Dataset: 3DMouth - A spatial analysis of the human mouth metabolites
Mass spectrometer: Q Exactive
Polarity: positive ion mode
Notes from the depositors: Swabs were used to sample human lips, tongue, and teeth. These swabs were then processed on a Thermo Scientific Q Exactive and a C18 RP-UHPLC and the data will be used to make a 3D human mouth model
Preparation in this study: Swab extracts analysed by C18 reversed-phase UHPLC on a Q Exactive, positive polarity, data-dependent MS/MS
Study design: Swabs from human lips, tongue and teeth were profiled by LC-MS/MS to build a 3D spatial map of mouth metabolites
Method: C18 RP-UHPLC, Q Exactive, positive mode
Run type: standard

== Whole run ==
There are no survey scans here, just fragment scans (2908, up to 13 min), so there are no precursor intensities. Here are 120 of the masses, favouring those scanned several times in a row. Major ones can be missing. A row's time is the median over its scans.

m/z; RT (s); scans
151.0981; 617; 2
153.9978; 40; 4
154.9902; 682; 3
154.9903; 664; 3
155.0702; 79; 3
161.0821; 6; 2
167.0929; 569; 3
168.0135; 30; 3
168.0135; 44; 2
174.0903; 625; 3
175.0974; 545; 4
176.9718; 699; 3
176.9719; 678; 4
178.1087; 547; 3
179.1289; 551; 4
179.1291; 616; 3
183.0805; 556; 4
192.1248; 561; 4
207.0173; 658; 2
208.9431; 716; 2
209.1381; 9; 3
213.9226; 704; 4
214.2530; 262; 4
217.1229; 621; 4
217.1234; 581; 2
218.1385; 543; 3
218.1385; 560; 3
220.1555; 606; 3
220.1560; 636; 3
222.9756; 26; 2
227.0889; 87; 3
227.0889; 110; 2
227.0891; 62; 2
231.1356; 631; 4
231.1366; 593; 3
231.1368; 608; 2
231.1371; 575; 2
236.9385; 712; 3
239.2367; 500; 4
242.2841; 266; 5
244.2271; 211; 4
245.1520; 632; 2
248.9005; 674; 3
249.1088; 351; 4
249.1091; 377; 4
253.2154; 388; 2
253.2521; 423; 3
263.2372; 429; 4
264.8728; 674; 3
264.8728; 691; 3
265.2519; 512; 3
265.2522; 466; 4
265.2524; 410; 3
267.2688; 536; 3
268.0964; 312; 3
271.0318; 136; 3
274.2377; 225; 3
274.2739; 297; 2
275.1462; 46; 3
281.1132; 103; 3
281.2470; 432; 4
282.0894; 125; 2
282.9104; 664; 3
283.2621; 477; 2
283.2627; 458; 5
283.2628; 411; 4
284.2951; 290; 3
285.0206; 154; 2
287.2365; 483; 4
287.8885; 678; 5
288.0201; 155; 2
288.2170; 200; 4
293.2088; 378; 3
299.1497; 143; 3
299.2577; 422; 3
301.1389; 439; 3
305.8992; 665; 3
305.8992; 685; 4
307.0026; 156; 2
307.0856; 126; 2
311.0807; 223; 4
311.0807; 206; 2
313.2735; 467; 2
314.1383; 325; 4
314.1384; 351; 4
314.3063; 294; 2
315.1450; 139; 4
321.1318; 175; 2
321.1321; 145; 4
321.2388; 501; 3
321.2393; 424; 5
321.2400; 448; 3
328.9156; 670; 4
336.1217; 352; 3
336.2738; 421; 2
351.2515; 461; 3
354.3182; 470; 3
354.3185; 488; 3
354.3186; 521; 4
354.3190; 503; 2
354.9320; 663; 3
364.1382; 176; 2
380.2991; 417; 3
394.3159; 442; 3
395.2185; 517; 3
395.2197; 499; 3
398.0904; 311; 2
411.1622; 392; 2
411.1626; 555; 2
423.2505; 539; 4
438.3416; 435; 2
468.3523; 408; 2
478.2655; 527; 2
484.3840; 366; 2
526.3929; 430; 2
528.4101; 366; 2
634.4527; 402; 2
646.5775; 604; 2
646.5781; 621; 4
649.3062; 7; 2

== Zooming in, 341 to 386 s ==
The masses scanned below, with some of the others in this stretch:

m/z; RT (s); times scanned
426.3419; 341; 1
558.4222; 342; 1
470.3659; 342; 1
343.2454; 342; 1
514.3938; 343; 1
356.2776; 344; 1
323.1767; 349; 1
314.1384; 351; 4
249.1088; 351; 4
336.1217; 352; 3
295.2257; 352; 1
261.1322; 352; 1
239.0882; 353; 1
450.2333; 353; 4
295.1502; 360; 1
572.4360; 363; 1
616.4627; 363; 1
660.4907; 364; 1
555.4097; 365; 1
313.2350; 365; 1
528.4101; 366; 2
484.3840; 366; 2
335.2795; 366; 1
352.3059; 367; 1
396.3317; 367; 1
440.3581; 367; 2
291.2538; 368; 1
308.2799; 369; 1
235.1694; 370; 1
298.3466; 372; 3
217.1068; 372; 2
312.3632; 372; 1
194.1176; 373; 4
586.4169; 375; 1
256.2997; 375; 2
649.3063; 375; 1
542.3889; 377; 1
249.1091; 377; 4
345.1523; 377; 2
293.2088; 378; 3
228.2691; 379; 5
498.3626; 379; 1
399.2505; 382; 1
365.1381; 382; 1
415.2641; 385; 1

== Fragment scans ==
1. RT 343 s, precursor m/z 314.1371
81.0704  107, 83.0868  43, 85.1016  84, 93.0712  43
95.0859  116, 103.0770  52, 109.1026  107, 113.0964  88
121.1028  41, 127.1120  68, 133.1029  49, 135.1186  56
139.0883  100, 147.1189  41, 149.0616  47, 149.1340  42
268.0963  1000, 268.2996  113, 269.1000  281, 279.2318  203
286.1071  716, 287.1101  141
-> Likely Coumarin 314, CCOC(=O)c1cc2cc3c4c(c2oc1=O)CCCN4CCC3 (C18H19NO4, [M+H]+).
Possible structures for C18H19NO4 [M+H]+ (probability):
Coumarin 314, CCOC(=O)c1cc2cc3c4c(c2oc1=O)CCCN4CCC3 (86%)
none of these (14%)
Annotated peaks:
81.0704 C6H9+
83.0868 C6H11+
85.1016 C6H13+
93.0712 C7H9+
95.0859 C7H11+
103.0770 C5H11O2+
109.1026 C8H13+
113.0964 C7H13O+
121.1028 C9H13+
127.1120 C8H15O+
133.1029 C10H13+
135.1186 C10H15+
147.1189 C11H15+
149.0616 C9H9O2+
268.0963 C16H14NO3+
286.1071 C16H16NO4+

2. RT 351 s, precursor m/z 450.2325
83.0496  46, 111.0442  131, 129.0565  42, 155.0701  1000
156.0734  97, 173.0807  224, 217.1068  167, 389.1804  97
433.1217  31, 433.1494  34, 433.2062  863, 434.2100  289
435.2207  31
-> Likely 1,4,7,14,17,20-hexaoxacyclohexacosane-8,13,21,26-tetrone, O=C1CCCCC(=O)OCCOCCOC(=O)CCCCC(=O)OCCOCCO1 (C20H32O10, [M+NH4]+). Class: Carboxylic acids and derivatives.
Possible structures for C20H32O10 [M+NH4]+ (probability):
1,4,7,14,17,20-hexaoxacyclohexacosane-8,13,21,26-tetrone, O=C1CCCCC(=O)OCCOCCOC(=O)CCCCC(=O)OCCOCCO1 (74%)
none of these (26%)
Annotated peaks:
83.0496 C5H7O+
111.0442 C6H7O2+
129.0565 C6H9O3+
155.0701 C8H11O3+
173.0807 C8H13O4+
217.1068 C10H17O5+
389.1804 C18H29O9+
433.2062 C20H33O10+

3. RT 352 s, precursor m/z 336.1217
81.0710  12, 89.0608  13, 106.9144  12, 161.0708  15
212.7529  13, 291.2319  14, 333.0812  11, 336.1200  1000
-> Comes out with scan 1, and the two masses fit one molecule, C18H19NO4, as [M+H]+ there and [M+Na]+ here. That would make the ion C18H19NNaO4+.

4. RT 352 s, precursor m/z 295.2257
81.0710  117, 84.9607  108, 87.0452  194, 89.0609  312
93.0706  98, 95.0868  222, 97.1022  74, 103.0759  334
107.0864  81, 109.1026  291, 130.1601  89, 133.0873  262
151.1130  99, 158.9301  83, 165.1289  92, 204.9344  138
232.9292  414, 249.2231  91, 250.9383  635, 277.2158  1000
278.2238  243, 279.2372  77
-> Tentative composition C18H31O3+.
Annotated peaks:
81.0710 C6H9+
87.0452 C4H7O2+
93.0706 C7H9+
95.0868 C7H11+
97.1022 C7H13+
103.0759 C5H11O2+
107.0864 C8H11+
109.1026 C8H13+
151.1130 C10H15O+
165.1289 C11H17O+
249.2231 C17H29O+
277.2158 C18H29O2+

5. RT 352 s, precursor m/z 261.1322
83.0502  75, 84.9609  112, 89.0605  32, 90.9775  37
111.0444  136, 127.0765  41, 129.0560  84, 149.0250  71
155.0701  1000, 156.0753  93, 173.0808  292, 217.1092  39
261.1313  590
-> Likely magnesium adduct ion: MgC12H19N3O2+.

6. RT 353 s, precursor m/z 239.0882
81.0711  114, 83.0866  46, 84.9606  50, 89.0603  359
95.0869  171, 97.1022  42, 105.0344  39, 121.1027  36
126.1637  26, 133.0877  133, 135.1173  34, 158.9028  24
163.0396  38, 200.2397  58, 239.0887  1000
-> Tentatively Lactone G (AA-DEG), O=C1CCCCC(=O)OCCOCCO1 (C10H16O5, [M+Na]+). This ion alone may not settle the call.
Annotated peaks:
81.0711 C6H9+
83.0866 C6H11+
89.0603 C4H9O2+
95.0869 C7H11+
97.1022 C7H13+
105.0344 C7H5O+
121.1027 C9H13+
133.0877 C6H13O3+
239.0887 C10H16NaO5+ (precursor)

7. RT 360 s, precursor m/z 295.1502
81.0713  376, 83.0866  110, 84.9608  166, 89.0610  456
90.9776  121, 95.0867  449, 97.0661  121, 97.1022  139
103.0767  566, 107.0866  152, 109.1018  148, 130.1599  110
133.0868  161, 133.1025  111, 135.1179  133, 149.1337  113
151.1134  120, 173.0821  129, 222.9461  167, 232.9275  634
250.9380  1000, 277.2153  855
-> Likely formula C14H24O5 ([M+Na]+, ion C14H24NaO5+). This ion alone may not settle the call.
Annotated peaks:
81.0713 C6H9+
83.0866 C6H11+
89.0610 C4H9O2+
90.9776 C3NaO2+
95.0867 C7H11+
97.0661 C6H9O+
97.1022 C7H13+
103.0767 C5H11O2+
107.0866 C8H11+
109.1018 C8H13+
133.0868 C6H13O3+
133.1025 C10H13+
135.1179 C10H15+
149.1337 C11H17+
151.1134 C10H15O+
173.0821 C8H13O4+

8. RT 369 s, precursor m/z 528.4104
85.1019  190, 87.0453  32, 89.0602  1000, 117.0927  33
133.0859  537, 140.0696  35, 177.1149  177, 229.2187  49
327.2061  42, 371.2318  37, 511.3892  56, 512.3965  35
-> Likely formula C26H54O9 ([M+NH4]+, ion C26H58NO9+).
Possible structures for C26H54O9 [M+NH4]+ (probability):
CCCCCCCCCCOCCOCCOCCOCCOCCOCCOCCOCCO (47%)
CC(C)CCCCCCCOCCOCCOCCOCCOCCOCCOCCOCCO (8%)
CCCCCC(CCC)COCCOCCOCCOCCOCCOCCOCCOCCO (4%)
none of these (41%)
Annotated peaks:
85.1019 C6H13+
89.0602 C4H9O2+
133.0859 C6H13O3+
229.2187 C14H29O2+
327.2061 C14H31O8+
511.3892 C26H55O9+

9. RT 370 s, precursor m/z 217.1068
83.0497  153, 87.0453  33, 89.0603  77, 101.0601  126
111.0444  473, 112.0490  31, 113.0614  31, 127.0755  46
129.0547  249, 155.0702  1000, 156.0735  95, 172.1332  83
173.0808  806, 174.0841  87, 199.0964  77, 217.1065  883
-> Composition C10H17O5+; not identified further.
Annotated peaks:
83.0497 C5H7O+
89.0603 C4H9O2+
101.0601 C5H9O2+
111.0444 C6H7O2+
127.0755 C7H11O2+
129.0547 C6H9O3+
155.0702 C8H11O3+
173.0808 C8H13O4+
199.0964 C10H15O4+
217.1065 C10H17O5+ (precursor)

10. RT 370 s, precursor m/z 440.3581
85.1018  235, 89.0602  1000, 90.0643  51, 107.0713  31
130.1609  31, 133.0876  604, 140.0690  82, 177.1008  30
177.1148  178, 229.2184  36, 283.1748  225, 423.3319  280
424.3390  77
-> Likely formula C22H46O7 ([M+NH4]+, ion C22H50NO7+). Class: Organooxygen compounds.
Possible structures for C22H46O7 [M+NH4]+ (probability):
CCCCCCCCCCOCCOCCOCCOCCOCCOCCO (45%)
CC(C)CCCCCCCOCCOCCOCCOCCOCCOCCO (6%)
none of these (49%)
Annotated peaks:
85.1018 C6H13+
89.0602 C4H9O2+
133.0876 C6H13O3+
283.1748 C12H27O7+
423.3319 C22H47O7+

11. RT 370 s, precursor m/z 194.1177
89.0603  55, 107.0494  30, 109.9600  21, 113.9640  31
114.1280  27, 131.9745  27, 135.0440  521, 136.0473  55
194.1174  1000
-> Composition C11H16NO2+; not identified further.
Annotated peaks:
107.0494 C7H7O+
135.0440 C8H7O2+
194.1174 C11H16NO2+ (precursor)

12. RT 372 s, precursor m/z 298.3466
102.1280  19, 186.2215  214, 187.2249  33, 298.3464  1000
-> Composition C20H44N+; not identified further.
Annotated peaks:
102.1280 C6H16N+
186.2215 C12H28N+
298.3464 C20H44N+ (precursor)

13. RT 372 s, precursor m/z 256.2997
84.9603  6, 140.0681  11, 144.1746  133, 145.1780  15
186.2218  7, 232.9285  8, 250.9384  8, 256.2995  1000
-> Composition C17H38N+; not identified further.
Annotated peaks:
144.1746 C9H22N+
186.2218 C12H28N+
256.2995 C17H38N+ (precursor)

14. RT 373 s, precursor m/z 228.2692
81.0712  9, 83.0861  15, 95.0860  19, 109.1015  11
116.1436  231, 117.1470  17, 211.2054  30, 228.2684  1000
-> Composition C15H34N+; not identified further. Class: Organonitrogen compounds.
Annotated peaks:
83.0861 C6H11+
116.1436 C7H18N+
228.2684 C15H34N+ (precursor)

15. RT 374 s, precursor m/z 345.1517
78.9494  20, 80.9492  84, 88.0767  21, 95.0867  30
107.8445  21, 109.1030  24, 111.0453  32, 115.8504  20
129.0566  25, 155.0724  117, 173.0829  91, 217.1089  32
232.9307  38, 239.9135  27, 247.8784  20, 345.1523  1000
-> Composition C14H26NaO8+; not identified further. This ion alone may not settle the call.
Annotated peaks:
95.0867 C7H11+
109.1030 C8H13+
111.0453 C6H7O2+
129.0566 C6H9O3+
155.0724 C8H11O3+
173.0829 C8H13O4+
217.1089 C10H17O5+
345.1523 C14H26NaO8+ (precursor)

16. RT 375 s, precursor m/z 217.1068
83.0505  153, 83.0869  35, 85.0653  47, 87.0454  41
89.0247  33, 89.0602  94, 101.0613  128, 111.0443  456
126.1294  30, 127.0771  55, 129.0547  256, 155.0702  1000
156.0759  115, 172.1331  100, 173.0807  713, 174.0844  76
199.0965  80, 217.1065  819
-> Composition C10H17O5+; not identified further.
Annotated peaks:
83.0505 C5H7O+
85.0653 C5H9O+
87.0454 C4H7O2+
89.0602 C4H9O2+
101.0613 C5H9O2+
111.0443 C6H7O2+
127.0771 C7H11O2+
129.0547 C6H9O3+
155.0702 C8H11O3+
173.0807 C8H13O4+
199.0965 C10H15O4+
217.1065 C10H17O5+ (precursor)

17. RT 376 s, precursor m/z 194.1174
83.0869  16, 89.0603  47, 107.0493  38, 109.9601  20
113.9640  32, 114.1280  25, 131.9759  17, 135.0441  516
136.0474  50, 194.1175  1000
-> Composition C11H16NO2+; not identified further.
Annotated peaks:
107.0493 C7H7O+
135.0441 C8H7O2+
194.1175 C11H16NO2+ (precursor)

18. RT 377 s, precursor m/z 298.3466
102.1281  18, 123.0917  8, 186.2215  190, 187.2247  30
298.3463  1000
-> Composition C20H44N+; not identified further.
Annotated peaks:
102.1281 C6H16N+
186.2215 C12H28N+
298.3463 C20H44N+ (precursor)

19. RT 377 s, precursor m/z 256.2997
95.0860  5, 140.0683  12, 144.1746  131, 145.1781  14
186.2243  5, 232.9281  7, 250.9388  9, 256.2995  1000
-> Composition C17H38N+; not identified further.
Annotated peaks:
144.1746 C9H22N+
186.2243 C12H28N+
256.2995 C17H38N+ (precursor)

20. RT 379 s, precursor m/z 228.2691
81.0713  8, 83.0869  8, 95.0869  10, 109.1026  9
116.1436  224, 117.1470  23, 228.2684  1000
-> Composition C15H34N+; not identified further.
Annotated peaks:
116.1436 C7H18N+
228.2684 C15H34N+ (precursor)

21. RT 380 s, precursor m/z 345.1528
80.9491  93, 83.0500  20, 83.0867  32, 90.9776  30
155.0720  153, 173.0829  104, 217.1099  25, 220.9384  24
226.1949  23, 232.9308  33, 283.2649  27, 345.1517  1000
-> Composition C14H26NaO8+; not identified further. This ion alone may not settle the call.
Annotated peaks:
83.0500 C5H7O+
83.0867 C6H11+
155.0720 C8H11O3+
173.0829 C8H13O4+
217.1099 C10H17O5+
345.1517 C14H26NaO8+ (precursor)

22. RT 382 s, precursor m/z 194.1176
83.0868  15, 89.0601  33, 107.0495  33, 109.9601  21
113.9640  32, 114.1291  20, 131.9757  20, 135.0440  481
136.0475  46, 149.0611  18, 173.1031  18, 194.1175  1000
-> Composition C11H16NO2+; not identified further.
Annotated peaks:
107.0495 C7H7O+
135.0440 C8H7O2+
194.1175 C11H16NO2+ (precursor)

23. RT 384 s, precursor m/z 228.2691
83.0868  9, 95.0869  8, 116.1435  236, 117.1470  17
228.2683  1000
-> Composition C15H34N+; not identified further. Class: Organonitrogen compounds.
Annotated peaks:
116.1435 C7H18N+
228.2683 C15H34N+ (precursor)

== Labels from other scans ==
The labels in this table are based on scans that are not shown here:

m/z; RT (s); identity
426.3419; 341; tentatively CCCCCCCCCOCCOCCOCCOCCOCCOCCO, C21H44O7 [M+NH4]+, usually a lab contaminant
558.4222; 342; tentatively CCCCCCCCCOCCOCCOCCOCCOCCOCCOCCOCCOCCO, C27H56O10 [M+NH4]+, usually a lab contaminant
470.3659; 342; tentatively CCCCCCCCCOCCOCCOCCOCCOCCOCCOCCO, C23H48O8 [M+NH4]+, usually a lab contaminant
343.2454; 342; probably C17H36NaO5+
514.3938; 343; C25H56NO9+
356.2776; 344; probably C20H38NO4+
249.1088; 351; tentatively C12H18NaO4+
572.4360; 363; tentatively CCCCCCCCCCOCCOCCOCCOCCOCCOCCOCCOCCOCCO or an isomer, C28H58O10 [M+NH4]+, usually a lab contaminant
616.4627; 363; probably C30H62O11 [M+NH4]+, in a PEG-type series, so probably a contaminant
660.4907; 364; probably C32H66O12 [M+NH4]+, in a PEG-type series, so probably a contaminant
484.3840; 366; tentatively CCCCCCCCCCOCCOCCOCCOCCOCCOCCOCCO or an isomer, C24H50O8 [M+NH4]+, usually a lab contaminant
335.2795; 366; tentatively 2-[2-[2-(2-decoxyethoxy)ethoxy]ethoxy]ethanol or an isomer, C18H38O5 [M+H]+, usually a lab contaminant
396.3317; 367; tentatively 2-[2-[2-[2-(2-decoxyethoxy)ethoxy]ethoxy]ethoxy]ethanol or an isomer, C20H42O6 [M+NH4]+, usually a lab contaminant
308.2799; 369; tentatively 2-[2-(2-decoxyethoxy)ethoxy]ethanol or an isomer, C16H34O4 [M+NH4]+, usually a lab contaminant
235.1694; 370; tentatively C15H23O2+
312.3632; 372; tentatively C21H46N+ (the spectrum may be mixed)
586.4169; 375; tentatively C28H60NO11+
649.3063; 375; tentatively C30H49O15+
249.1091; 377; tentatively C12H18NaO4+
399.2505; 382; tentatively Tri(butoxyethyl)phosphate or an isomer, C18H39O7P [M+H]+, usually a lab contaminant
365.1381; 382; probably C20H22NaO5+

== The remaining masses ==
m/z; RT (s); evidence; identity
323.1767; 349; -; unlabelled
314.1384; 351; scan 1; likely Coumarin 314, C18H19NO4 [M+H]+, usually a lab contaminant
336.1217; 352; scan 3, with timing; probably [M+Na]+ of the molecule that gives 314.1384 (likely Coumarin 314), usually a lab contaminant
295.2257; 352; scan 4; tentatively C18H31O3+
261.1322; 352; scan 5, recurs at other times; probably a magnesium adduct ion (perhaps background, or a peak's tail)
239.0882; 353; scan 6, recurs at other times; tentatively Lactone G (AA-DEG), C10H16O5 [M+Na]+, usually a lab contaminant (perhaps background, or a peak's tail)
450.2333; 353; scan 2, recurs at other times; likely 1,4,7,14,17,20-hexaoxacyclohexacosane-8,13,21,26-tetrone, C20H32O10 [M+NH4]+, usually a lab contaminant (perhaps background, or a peak's tail)
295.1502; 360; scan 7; probably C14H24O5 [M+Na]+
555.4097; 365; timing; probably [M+H]+ of the molecule that gives 572.4360 (tentatively CCCCCCCCCCOCCOCCOCCOCCOCCOCCOCCOCCOCCO or an isomer), usually a lab contaminant
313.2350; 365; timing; probably [M+Na]+ of the molecule that gives 308.2799 (tentatively 2-[2-(2-decoxyethoxy)ethoxy]ethanol or an isomer), usually a lab contaminant
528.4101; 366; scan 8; probably C26H54O9 [M+NH4]+, in a PEG-type series, so probably a contaminant
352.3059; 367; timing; probably [M+NH4]+ of the molecule that gives 335.2795 (C18H38O5), usually a lab contaminant
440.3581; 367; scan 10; probably C22H46O7 [M+NH4]+, in a PEG-type series, so probably a contaminant
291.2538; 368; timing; probably [M+H]+ of the molecule that gives 308.2799 (tentatively 2-[2-(2-decoxyethoxy)ethoxy]ethanol or an isomer), usually a lab contaminant
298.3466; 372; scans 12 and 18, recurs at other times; C20H44N+ (perhaps background, or a peak's tail)
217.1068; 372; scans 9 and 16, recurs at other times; C10H17O5+ (perhaps background, or a peak's tail)
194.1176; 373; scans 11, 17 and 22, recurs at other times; C11H16NO2+ (perhaps background, or a peak's tail)
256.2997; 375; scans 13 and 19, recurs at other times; C17H38N+ (perhaps background, or a peak's tail)
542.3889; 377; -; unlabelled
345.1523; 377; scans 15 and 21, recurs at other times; probably C14H26NaO8+ (perhaps background, or a peak's tail)
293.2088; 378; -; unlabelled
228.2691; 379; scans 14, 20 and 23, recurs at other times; C15H34N+ (perhaps background, or a peak's tail)
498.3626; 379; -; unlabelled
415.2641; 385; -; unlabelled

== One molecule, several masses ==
- At 351 s, 2 masses probably come from one molecule, likely Coumarin 314 (C18H19NO4), usually a lab contaminant: 314.1384 [M+H]+ and 336.1217 [M+Na]+.
- At 363 s, 2 masses probably come from one molecule, tentatively CCCCCCCCCCOCCOCCOCCOCCOCCOCCOCCOCCOCCO or an isomer (C28H58O10), usually a lab contaminant: 572.4360 [M+NH4]+ and 555.4097 [M+H]+.
- At 366 s, 2 masses probably come from one molecule, tentatively 2-[2-[2-(2-decoxyethoxy)ethoxy]ethoxy]ethanol or an isomer (C18H38O5), usually a lab contaminant: 335.2795 [M+H]+ and 352.3059 [M+NH4]+.
- At 369 s, 3 masses probably come from one molecule, tentatively 2-[2-(2-decoxyethoxy)ethoxy]ethanol or an isomer (C16H34O4), usually a lab contaminant: 308.2799 [M+NH4]+, 291.2538 [M+H]+ and 313.2350 [M+Na]+.